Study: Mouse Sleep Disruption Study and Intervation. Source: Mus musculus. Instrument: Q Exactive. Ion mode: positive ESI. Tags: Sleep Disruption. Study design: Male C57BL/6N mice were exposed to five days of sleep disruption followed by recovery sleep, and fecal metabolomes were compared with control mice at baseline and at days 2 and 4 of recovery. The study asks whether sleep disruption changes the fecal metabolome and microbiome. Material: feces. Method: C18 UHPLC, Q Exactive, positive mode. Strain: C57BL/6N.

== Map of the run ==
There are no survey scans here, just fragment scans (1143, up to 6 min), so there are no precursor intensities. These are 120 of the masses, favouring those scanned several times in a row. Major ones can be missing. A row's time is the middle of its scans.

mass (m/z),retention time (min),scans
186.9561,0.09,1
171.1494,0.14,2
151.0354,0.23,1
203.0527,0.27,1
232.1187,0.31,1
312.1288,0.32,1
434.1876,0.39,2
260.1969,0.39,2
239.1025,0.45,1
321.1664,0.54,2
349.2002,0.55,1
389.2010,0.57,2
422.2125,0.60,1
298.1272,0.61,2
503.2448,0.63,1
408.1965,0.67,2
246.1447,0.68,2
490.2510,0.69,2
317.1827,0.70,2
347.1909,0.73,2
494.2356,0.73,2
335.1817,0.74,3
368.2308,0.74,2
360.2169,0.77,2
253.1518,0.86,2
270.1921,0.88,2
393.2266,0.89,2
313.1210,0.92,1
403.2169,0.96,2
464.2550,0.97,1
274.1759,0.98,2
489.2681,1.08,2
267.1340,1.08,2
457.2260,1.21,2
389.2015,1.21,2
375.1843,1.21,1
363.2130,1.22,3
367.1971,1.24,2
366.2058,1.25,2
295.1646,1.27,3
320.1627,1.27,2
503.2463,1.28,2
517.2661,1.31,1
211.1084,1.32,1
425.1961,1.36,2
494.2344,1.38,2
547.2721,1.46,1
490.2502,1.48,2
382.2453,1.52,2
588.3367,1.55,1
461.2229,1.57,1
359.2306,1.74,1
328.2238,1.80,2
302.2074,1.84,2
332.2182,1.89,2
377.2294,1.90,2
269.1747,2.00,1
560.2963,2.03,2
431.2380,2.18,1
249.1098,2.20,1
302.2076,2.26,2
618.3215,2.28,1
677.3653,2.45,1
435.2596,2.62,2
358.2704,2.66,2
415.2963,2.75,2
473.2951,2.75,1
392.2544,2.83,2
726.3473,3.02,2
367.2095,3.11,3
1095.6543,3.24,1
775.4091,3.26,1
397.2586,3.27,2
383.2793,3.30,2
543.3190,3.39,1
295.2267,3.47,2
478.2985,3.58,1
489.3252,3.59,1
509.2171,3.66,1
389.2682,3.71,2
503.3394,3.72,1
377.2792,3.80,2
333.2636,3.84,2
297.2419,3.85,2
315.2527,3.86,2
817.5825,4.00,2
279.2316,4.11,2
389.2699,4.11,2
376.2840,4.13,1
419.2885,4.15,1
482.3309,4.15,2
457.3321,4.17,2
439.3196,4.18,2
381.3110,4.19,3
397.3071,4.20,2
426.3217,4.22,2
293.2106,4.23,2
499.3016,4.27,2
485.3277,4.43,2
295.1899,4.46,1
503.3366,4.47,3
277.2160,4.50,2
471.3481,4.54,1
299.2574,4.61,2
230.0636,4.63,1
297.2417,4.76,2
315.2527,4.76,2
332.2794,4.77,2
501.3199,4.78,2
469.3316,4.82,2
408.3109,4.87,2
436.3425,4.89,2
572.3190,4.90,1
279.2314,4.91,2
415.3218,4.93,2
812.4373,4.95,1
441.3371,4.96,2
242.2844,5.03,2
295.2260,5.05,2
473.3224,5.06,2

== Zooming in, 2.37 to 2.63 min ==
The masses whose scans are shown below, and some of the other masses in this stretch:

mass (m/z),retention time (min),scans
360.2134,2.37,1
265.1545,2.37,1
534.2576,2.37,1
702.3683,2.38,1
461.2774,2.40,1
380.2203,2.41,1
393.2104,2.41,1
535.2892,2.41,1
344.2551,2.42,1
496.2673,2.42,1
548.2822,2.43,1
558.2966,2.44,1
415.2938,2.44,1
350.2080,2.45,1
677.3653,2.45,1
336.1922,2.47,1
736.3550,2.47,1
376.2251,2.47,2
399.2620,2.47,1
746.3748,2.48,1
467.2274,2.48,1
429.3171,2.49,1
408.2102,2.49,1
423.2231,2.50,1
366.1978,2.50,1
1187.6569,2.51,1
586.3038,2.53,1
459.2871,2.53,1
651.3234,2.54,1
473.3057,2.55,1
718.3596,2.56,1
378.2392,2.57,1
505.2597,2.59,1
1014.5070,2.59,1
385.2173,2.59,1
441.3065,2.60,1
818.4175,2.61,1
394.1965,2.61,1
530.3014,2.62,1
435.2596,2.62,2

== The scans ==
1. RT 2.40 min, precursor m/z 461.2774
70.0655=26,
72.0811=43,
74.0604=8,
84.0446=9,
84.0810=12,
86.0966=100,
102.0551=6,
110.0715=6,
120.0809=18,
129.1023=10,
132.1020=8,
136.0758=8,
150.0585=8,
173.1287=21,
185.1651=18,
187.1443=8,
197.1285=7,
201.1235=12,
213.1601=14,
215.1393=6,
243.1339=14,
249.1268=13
Tentative composition C21H41N4O5S+. This scan alone may not settle the call.
Peak formulas, by exact mass: 70.0655: C4H8N+; 72.0811: C4H10N+; 74.0604: C3H8NO+; 84.0446: C4H6NO+; 84.0810: C5H10N+; 86.0966: C5H12N+; 102.0551: C4H8NO2+; 110.0715: C5H8N3+; 132.1020: C6H14NO2+; 136.0758: C8H10NO+; 150.0585: C5H12NO2S+; 173.1287: C8H17N2O2+; 185.1651: C10H21N2O+; 187.1443: C9H19N2O2+; 197.1285: C10H17N2O2+; 201.1235: C9H17N2O3+; 213.1601: C11H21N2O2+; 215.1393: C10H19N2O3+; 243.1339: C11H19N2O4+

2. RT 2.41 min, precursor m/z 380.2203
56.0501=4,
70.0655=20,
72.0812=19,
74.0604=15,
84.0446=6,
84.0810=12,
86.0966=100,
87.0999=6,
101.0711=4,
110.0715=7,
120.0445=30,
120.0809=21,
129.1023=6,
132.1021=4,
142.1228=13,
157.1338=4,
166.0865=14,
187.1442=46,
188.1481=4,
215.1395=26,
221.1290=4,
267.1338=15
Tentatively Thr-Ile-Phe, CCC(C)C(NC(=O)C(N)C(C)O)C(=O)NC(Cc1ccccc1)C(=O)O or a related isomer (C19H29N3O5, [M+H]+).
Peak formulas, by exact mass: 70.0655: C4H8N+; 72.0812: C4H10N+; 74.0604: C3H8NO+; 84.0446: C4H6NO+; 84.0810: C5H10N+; 86.0966: C5H12N+; 101.0711: C4H9N2O+; 110.0715: C5H8N3+; 120.0445: C7H6NO+; 142.1228: C8H16NO+; 166.0865: C9H12NO2+; 187.1442: C9H19N2O2+; 215.1395: C10H19N2O3+; 267.1338: C13H19N2O4+

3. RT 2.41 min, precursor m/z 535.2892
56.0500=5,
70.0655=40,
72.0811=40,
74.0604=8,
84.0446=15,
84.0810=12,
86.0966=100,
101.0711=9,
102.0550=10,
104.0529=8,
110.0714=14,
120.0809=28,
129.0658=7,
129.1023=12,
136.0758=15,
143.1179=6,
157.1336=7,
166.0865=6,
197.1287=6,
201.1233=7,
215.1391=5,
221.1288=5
Fragments with one fitting formula: 129.0658 C5H9N2O2+, 102.0550 C4H8NO2+, 101.0711 C4H9N2O+, 86.0966 C5H12N+, 84.0810 C5H10N+, 84.0446 C4H6NO+, 74.0604 C3H8NO+, 72.0811 C4H10N+, 70.0655 C4H8N+, 56.0500 C3H6N+. Commonly read as 86.0966 (leucine or isoleucine immonium), 70.0655 (proline immonium), though other structures fit. No confident formula. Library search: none.

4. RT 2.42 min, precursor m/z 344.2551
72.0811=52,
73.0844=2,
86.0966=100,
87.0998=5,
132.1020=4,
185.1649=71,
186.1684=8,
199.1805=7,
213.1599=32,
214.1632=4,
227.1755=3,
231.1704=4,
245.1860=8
Likely formula C17H33N3O4 ([M+H]+, ion C17H34N3O4+).
Peak formulas, by exact mass: 72.0811: C4H10N+; 86.0966: C5H12N+; 185.1649: C10H21N2O+; 199.1805: C11H23N2O+; 213.1599: C11H21N2O2+; 245.1860: C12H25N2O3+ (loss of C5H9NO)
Possible structures for C17H33N3O4 [M+H]+ (probability): Val-Ile-Ile, CCC(C)C(NC(=O)C(NC(=O)C(N)C(C)C)C(C)CC)C(=O)O, p=0.06; Val-Ile-Leu, CCC(C)C(NC(=O)C(N)C(C)C)C(=O)NC(CC(C)C)C(=O)O, p=0.04; Val-Leu-Ile, CCC(C)C(NC(=O)C(CC(C)C)NC(=O)C(N)C(C)C)C(=O)O, p=0.03; other, p=0.87

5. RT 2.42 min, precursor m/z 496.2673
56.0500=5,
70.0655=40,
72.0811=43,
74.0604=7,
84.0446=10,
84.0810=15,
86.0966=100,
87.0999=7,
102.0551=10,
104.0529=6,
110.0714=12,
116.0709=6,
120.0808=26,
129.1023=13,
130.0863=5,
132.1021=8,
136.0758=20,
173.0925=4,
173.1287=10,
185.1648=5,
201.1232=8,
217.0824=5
Fragments with one fitting formula: 116.0709 C5H10NO2+, 102.0551 C4H8NO2+, 86.0966 C5H12N+, 84.0810 C5H10N+, 84.0446 C4H6NO+, 74.0604 C3H8NO+, 72.0811 C4H10N+, 70.0655 C4H8N+. Commonly read as 86.0966 (leucine or isoleucine immonium), 70.0655 (proline immonium), though other structures fit. No confident formula. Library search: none.

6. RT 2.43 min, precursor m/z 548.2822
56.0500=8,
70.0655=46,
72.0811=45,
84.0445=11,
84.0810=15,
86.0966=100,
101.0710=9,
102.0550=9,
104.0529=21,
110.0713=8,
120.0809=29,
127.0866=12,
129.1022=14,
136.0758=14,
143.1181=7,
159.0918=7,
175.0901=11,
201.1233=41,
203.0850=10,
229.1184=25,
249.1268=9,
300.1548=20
Fragments with one fitting formula: 159.0918 C10H11N2+, 143.1181 C7H15N2O+, 110.0713 C5H8N3+, 102.0550 C4H8NO2+, 101.0710 C4H9N2O+, 86.0966 C5H12N+, 84.0810 C5H10N+, 84.0445 C4H6NO+, 72.0811 C4H10N+, 70.0655 C4H8N+, 56.0500 C3H6N+. Commonly read as 86.0966 (leucine or isoleucine immonium), 84.0810 (lysine or pipecolate immonium), 70.0655 (proline immonium), though other structures fit. Formula candidates: C24H42N3O11+, score 0.34. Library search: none.

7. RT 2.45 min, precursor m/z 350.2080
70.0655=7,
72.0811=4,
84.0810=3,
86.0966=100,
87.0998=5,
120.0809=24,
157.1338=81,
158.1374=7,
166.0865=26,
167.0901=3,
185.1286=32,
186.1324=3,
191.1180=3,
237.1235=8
Likely Ile-Ala-Phe, CCC(C)C(N)C(=O)NC(C)C(=O)NC(Cc1ccccc1)C(=O)O or a close isomer (C18H27N3O4, [M+H]+).
Peak formulas, by exact mass: 70.0655: C4H8N+; 72.0811: C4H10N+; 86.0966: C5H12N+; 157.1338: C8H17N2O+; 166.0865: C9H12NO2+; 185.1286: C9H17N2O2+; 237.1235: C12H17N2O3+

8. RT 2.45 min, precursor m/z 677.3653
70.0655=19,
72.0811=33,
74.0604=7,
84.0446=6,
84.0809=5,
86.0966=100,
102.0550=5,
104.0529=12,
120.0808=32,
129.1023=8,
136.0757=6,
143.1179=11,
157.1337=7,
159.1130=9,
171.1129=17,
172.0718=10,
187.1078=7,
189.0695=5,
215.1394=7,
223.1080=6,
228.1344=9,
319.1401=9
Fragments with one fitting formula: 157.1337 C8H17N2O+, 86.0966 C5H12N+, 84.0809 C5H10N+, 84.0446 C4H6NO+, 74.0604 C3H8NO+, 72.0811 C4H10N+, 70.0655 C4H8N+. Commonly read as 86.0966 (leucine or isoleucine immonium), 70.0655 (proline immonium), though other structures fit. No confident formula. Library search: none.

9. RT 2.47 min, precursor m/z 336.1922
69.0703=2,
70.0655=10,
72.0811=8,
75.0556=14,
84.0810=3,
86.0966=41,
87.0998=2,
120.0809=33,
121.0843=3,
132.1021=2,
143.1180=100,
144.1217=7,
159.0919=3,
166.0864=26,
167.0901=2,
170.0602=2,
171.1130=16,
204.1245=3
Likely formula C17H25N3O4 ([M+H]+, ion C17H26N3O4+).
Peak formulas, by exact mass: 70.0655: C4H8N+; 72.0811: C4H10N+; 75.0556: C2H7N2O+; 86.0966: C5H12N+; 143.1180: C7H15N2O+; 166.0864: C9H12NO2+; 171.1130: C8H15N2O2+
Possible structures for C17H25N3O4 [M+H]+ (probability): Gly-Ile-Phe, CCC(C)C(NC(=O)CN)C(=O)NC(Cc1ccccc1)C(=O)O, p=0.22; Gly-Leu-Phe, CC(C)CC(NC(=O)CN)C(=O)NC(Cc1ccccc1)C(=O)O, p=0.19; other, p=0.59

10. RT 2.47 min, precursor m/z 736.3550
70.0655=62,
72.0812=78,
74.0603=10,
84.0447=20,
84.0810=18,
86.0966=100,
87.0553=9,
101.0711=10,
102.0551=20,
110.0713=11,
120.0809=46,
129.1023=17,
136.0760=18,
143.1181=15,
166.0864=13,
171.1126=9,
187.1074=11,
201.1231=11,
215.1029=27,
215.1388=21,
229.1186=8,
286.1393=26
Fragments with one fitting formula: 143.1181 C7H15N2O+, 136.0760 C8H10NO+, 110.0713 C5H8N3+, 102.0551 C4H8NO2+, 101.0711 C4H9N2O+, 87.0553 C3H7N2O+, 86.0966 C5H12N+, 84.0810 C5H10N+, 84.0447 C4H6NO+, 74.0603 C3H8NO+, 72.0812 C4H10N+, 70.0655 C4H8N+. Commonly read as 136.0760 (tyrosine immonium), 86.0966 (leucine or isoleucine immonium), 84.0810 (lysine or pipecolate immonium), though other structures fit. No confident formula. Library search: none.

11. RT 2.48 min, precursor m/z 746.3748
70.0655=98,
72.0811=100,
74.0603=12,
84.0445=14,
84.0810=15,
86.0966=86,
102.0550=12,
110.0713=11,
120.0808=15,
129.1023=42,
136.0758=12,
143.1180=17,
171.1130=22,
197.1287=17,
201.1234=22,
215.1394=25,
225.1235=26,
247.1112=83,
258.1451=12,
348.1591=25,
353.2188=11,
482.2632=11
Tentative composition C32H56N7O11S+.
Peak formulas, by exact mass: 70.0655: C4H8N+; 72.0811: C4H10N+; 74.0603: C3H8NO+; 84.0445: C4H6NO+; 84.0810: C5H10N+; 86.0966: C5H12N+; 102.0550: C4H8NO2+; 110.0713: C5H8N3+; 136.0758: C8H10NO+; 143.1180: C7H15N2O+; 171.1130: C8H15N2O2+; 197.1287: C10H17N2O2+; 201.1234: C9H17N2O3+; 215.1394: C10H19N2O3+; 225.1235: C11H17N2O3+

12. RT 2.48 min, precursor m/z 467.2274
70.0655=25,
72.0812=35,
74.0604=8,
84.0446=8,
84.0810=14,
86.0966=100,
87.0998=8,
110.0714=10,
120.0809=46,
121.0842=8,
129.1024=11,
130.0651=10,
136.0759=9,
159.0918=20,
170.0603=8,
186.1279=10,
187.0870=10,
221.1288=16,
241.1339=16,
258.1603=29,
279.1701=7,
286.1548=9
Fragments with one fitting formula: 159.0918 C10H11N2+, 136.0759 C8H10NO+, 130.0651 C9H8N+, 86.0966 C5H12N+, 84.0810 C5H10N+, 84.0446 C4H6NO+, 74.0604 C3H8NO+, 72.0812 C4H10N+, 70.0655 C4H8N+. Commonly read as 159.0918 (tryptophan immonium), 86.0966 (leucine or isoleucine immonium), 70.0655 (proline immonium), though other structures fit. No confident formula. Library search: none.

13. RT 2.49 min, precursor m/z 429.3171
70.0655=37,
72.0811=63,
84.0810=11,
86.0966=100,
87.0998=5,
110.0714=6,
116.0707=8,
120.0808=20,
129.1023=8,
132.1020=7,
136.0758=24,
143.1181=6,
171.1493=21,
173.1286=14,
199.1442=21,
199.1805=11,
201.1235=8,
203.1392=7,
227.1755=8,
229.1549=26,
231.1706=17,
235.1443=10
Fragments with one fitting formula: 143.1181 C7H15N2O+, 116.0707 C5H10NO2+, 86.0966 C5H12N+, 84.0810 C5H10N+, 72.0811 C4H10N+, 70.0655 C4H8N+. Commonly read as 86.0966 (leucine or isoleucine immonium), 70.0655 (proline immonium), though other structures fit. No confident formula. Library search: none.

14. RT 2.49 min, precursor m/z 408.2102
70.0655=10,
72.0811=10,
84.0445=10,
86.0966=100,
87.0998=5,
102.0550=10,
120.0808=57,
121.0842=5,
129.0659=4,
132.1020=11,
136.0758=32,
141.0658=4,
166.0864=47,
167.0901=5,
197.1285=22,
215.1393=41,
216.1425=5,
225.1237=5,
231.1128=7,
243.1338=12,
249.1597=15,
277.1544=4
Tentatively Glu-Ile-Phe, CCC(C)C(NC(=O)C(N)CCC(=O)O)C(=O)NC(Cc1ccccc1)C(=O)O or a related isomer (C20H29N3O6, [M+H]+). Class: Polypeptides.
Peak formulas, by exact mass: 70.0655: C4H8N+; 72.0811: C4H10N+; 84.0445: C4H6NO+; 86.0966: C5H12N+; 102.0550: C4H8NO2+; 129.0659: C5H9N2O2+; 132.1020: C6H14NO2+; 136.0758: C8H10NO+; 141.0658: C6H9N2O2+; 166.0864: C9H12NO2+; 197.1285: C10H17N2O2+; 215.1393: C10H19N2O3+; 225.1237: C11H17N2O3+; 231.1128: C13H15N2O2+; 243.1338: C11H19N2O4+; 249.1597: C14H21N2O2+; 277.1544: C15H21N2O3+

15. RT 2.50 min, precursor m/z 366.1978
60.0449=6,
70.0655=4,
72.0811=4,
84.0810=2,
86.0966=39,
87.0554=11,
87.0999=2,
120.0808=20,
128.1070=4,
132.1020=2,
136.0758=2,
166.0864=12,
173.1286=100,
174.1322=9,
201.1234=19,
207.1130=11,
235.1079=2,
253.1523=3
Fragments with one fitting formula: 87.0554 C3H7N2O+, 86.0966 C5H12N+, 60.0449 C2H6NO+. Commonly read as 86.0966 (leucine or isoleucine immonium), though other structures fit. No confident formula. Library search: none.

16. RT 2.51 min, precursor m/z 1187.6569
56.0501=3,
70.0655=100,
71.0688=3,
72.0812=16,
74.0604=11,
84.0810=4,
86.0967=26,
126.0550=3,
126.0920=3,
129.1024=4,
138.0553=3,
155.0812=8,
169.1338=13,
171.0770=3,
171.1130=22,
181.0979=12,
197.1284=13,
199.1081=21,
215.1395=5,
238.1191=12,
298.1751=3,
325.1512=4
Fragments with one fitting formula: 86.0967 C5H12N+, 74.0604 C3H8NO+, 72.0812 C4H10N+, 70.0655 C4H8N+. Commonly read as 86.0967 (leucine or isoleucine immonium), 70.0655 (proline immonium), though other structures fit. No confident formula. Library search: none.

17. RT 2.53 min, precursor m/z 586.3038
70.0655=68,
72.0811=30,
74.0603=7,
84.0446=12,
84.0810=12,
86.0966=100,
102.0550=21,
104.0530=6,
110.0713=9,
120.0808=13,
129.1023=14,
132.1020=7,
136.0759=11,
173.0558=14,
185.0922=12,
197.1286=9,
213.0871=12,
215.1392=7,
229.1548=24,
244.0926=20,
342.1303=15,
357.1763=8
Tentatively CCC(C)C(NC(=O)C(CC(=O)O)NC(=O)C(NC(=O)C1CCCN1C(=O)C(N)CCC(=O)O)C(C)CC)C(=O)O or a related isomer (C26H43N5O10, [M+H]+). Class: Polypeptides.
Peak formulas, by exact mass: 70.0655: C4H8N+; 72.0811: C4H10N+; 74.0603: C3H8NO+; 84.0446: C4H6NO+; 84.0810: C5H10N+; 86.0966: C5H12N+; 102.0550: C4H8NO2+; 110.0713: C5H8N3+; 132.1020: C6H14NO2+; 136.0759: C8H10NO+; 173.0558: C6H9N2O4+; 185.0922: C8H13N2O3+; 197.1286: C10H17N2O2+; 213.0871: C9H13N2O4+; 215.1392: C10H19N2O3+; 229.1548: C11H21N2O3+; 244.0926: C9H14N3O5+; 342.1303: C14H20N3O7+

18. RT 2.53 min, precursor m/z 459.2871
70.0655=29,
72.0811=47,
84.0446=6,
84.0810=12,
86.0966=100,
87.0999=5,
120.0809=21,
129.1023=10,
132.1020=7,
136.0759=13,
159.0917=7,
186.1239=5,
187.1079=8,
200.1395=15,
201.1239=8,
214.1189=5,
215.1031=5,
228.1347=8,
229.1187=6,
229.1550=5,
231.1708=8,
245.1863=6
Fragments with one fitting formula: 159.0917 C10H11N2+, 136.0759 C8H10NO+, 86.0966 C5H12N+, 84.0810 C5H10N+, 84.0446 C4H6NO+, 72.0811 C4H10N+, 70.0655 C4H8N+. Commonly read as 86.0966 (leucine or isoleucine immonium), 70.0655 (proline immonium), though other structures fit. No confident formula. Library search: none.

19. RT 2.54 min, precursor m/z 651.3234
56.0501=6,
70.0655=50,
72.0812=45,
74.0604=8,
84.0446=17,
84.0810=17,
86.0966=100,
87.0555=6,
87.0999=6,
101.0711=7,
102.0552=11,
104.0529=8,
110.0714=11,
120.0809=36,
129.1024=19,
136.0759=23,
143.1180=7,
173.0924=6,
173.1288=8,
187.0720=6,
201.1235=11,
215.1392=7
Fragments with one fitting formula: 173.0924 C7H13N2O3+, 136.0759 C8H10NO+, 102.0552 C4H8NO2+, 101.0711 C4H9N2O+, 87.0555 C3H7N2O+, 86.0966 C5H12N+, 84.0810 C5H10N+, 84.0446 C4H6NO+, 74.0604 C3H8NO+, 72.0812 C4H10N+, 70.0655 C4H8N+, 56.0501 C3H6N+. Commonly read as 136.0759 (tyrosine immonium), 86.0966 (leucine or isoleucine immonium), 84.0810 (lysine or pipecolate immonium), though other structures fit. No confident formula. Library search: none.

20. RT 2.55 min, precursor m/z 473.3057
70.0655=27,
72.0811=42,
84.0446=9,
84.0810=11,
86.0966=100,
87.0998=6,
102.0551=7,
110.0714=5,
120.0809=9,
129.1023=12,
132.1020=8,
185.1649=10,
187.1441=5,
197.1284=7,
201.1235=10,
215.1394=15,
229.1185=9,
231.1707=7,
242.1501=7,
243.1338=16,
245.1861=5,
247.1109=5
Fragments with one fitting formula: 102.0551 C4H8NO2+, 86.0966 C5H12N+, 84.0810 C5H10N+, 84.0446 C4H6NO+, 72.0811 C4H10N+, 70.0655 C4H8N+. Commonly read as 86.0966 (leucine or isoleucine immonium), 70.0655 (proline immonium), though other structures fit. No confident formula. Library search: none.

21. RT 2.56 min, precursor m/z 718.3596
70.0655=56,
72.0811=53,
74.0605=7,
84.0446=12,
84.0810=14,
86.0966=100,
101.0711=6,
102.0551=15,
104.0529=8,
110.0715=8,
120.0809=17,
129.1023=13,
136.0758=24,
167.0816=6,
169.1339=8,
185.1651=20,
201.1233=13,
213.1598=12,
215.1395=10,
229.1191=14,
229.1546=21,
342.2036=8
Tentative composition C30H52N7O13+. The call may need more than this one scan.
Peak formulas, by exact mass: 70.0655: C4H8N+; 72.0811: C4H10N+; 74.0605: C3H8NO+; 84.0446: C4H6NO+; 84.0810: C5H10N+; 86.0966: C5H12N+; 101.0711: C4H9N2O+; 102.0551: C4H8NO2+; 110.0715: C5H8N3+; 136.0758: C8H10NO+; 167.0816: C8H11N2O2+; 169.1339: C9H17N2O+; 185.1651: C10H21N2O+; 201.1233: C9H17N2O3+; 213.1598: C11H21N2O2+; 215.1395: C10H19N2O3+; 229.1546: C11H21N2O3+

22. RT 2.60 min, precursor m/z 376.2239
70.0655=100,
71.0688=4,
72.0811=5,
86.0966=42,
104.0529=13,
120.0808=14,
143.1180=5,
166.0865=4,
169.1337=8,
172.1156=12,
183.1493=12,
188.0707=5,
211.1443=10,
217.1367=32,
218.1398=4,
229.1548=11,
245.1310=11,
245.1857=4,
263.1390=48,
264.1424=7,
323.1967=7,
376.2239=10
Likely formula C20H29N3O4 ([M+H]+, ion C20H30N3O4+).
Peak formulas, by exact mass: 70.0655: C4H8N+; 72.0811: C4H10N+; 86.0966: C5H12N+; 143.1180: C7H15N2O+; 169.1337: C9H17N2O+; 183.1493: C10H19N2O+; 188.0707: C11H10NO2+; 211.1443: C11H19N2O2+; 229.1548: C11H21N2O3+; 245.1857: C12H25N2O3+; 263.1390: C14H19N2O3+; 323.1967: C17H27N2O4+ (loss of C3H3N); 376.2239: precursor

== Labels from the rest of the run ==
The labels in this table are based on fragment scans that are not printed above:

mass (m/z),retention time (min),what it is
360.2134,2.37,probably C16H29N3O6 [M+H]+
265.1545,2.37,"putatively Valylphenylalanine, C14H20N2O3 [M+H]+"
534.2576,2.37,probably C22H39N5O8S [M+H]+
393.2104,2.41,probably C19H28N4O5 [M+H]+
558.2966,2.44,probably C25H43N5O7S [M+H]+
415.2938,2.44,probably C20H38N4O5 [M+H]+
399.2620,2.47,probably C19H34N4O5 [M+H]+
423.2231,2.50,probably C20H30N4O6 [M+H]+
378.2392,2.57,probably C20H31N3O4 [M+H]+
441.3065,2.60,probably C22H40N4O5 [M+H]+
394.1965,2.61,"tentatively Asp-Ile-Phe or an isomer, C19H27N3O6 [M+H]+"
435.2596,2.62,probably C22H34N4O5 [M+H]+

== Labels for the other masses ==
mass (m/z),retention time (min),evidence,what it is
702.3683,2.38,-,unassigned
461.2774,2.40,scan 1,tentatively C21H41N4O5S+
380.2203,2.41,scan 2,"tentatively Thr-Ile-Phe or an isomer, C19H29N3O5 [M+H]+"
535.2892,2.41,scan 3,unassigned
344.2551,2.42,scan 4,probably C17H33N3O4 [M+H]+
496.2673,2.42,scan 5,unassigned
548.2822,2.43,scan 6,unassigned
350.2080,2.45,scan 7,"likely Ile-Ala-Phe or an isomer, C18H27N3O4 [M+H]+"
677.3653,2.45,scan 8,unassigned
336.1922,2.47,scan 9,probably C17H25N3O4 [M+H]+
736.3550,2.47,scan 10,unassigned
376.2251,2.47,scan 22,probably C20H29N3O4 [M+H]+
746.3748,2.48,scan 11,tentatively C32H56N7O11S+
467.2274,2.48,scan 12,unassigned
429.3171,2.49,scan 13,unassigned
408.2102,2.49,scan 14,"tentatively Glu-Ile-Phe or an isomer, C20H29N3O6 [M+H]+"
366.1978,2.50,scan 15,unassigned
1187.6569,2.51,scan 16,unassigned
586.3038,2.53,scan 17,"tentatively CCC(C)C(NC(=O)C(CC(=O)O)NC(=O)C(NC(=O)C1CCCN1C(=O)C(N)CCC(=O)O)C(C)CC)C(=O)O or an isomer, C26H43N5O10 [M+H]+"
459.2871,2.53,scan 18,unassigned
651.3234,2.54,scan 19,unassigned
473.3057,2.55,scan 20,unassigned
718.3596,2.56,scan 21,tentatively C30H52N7O13+
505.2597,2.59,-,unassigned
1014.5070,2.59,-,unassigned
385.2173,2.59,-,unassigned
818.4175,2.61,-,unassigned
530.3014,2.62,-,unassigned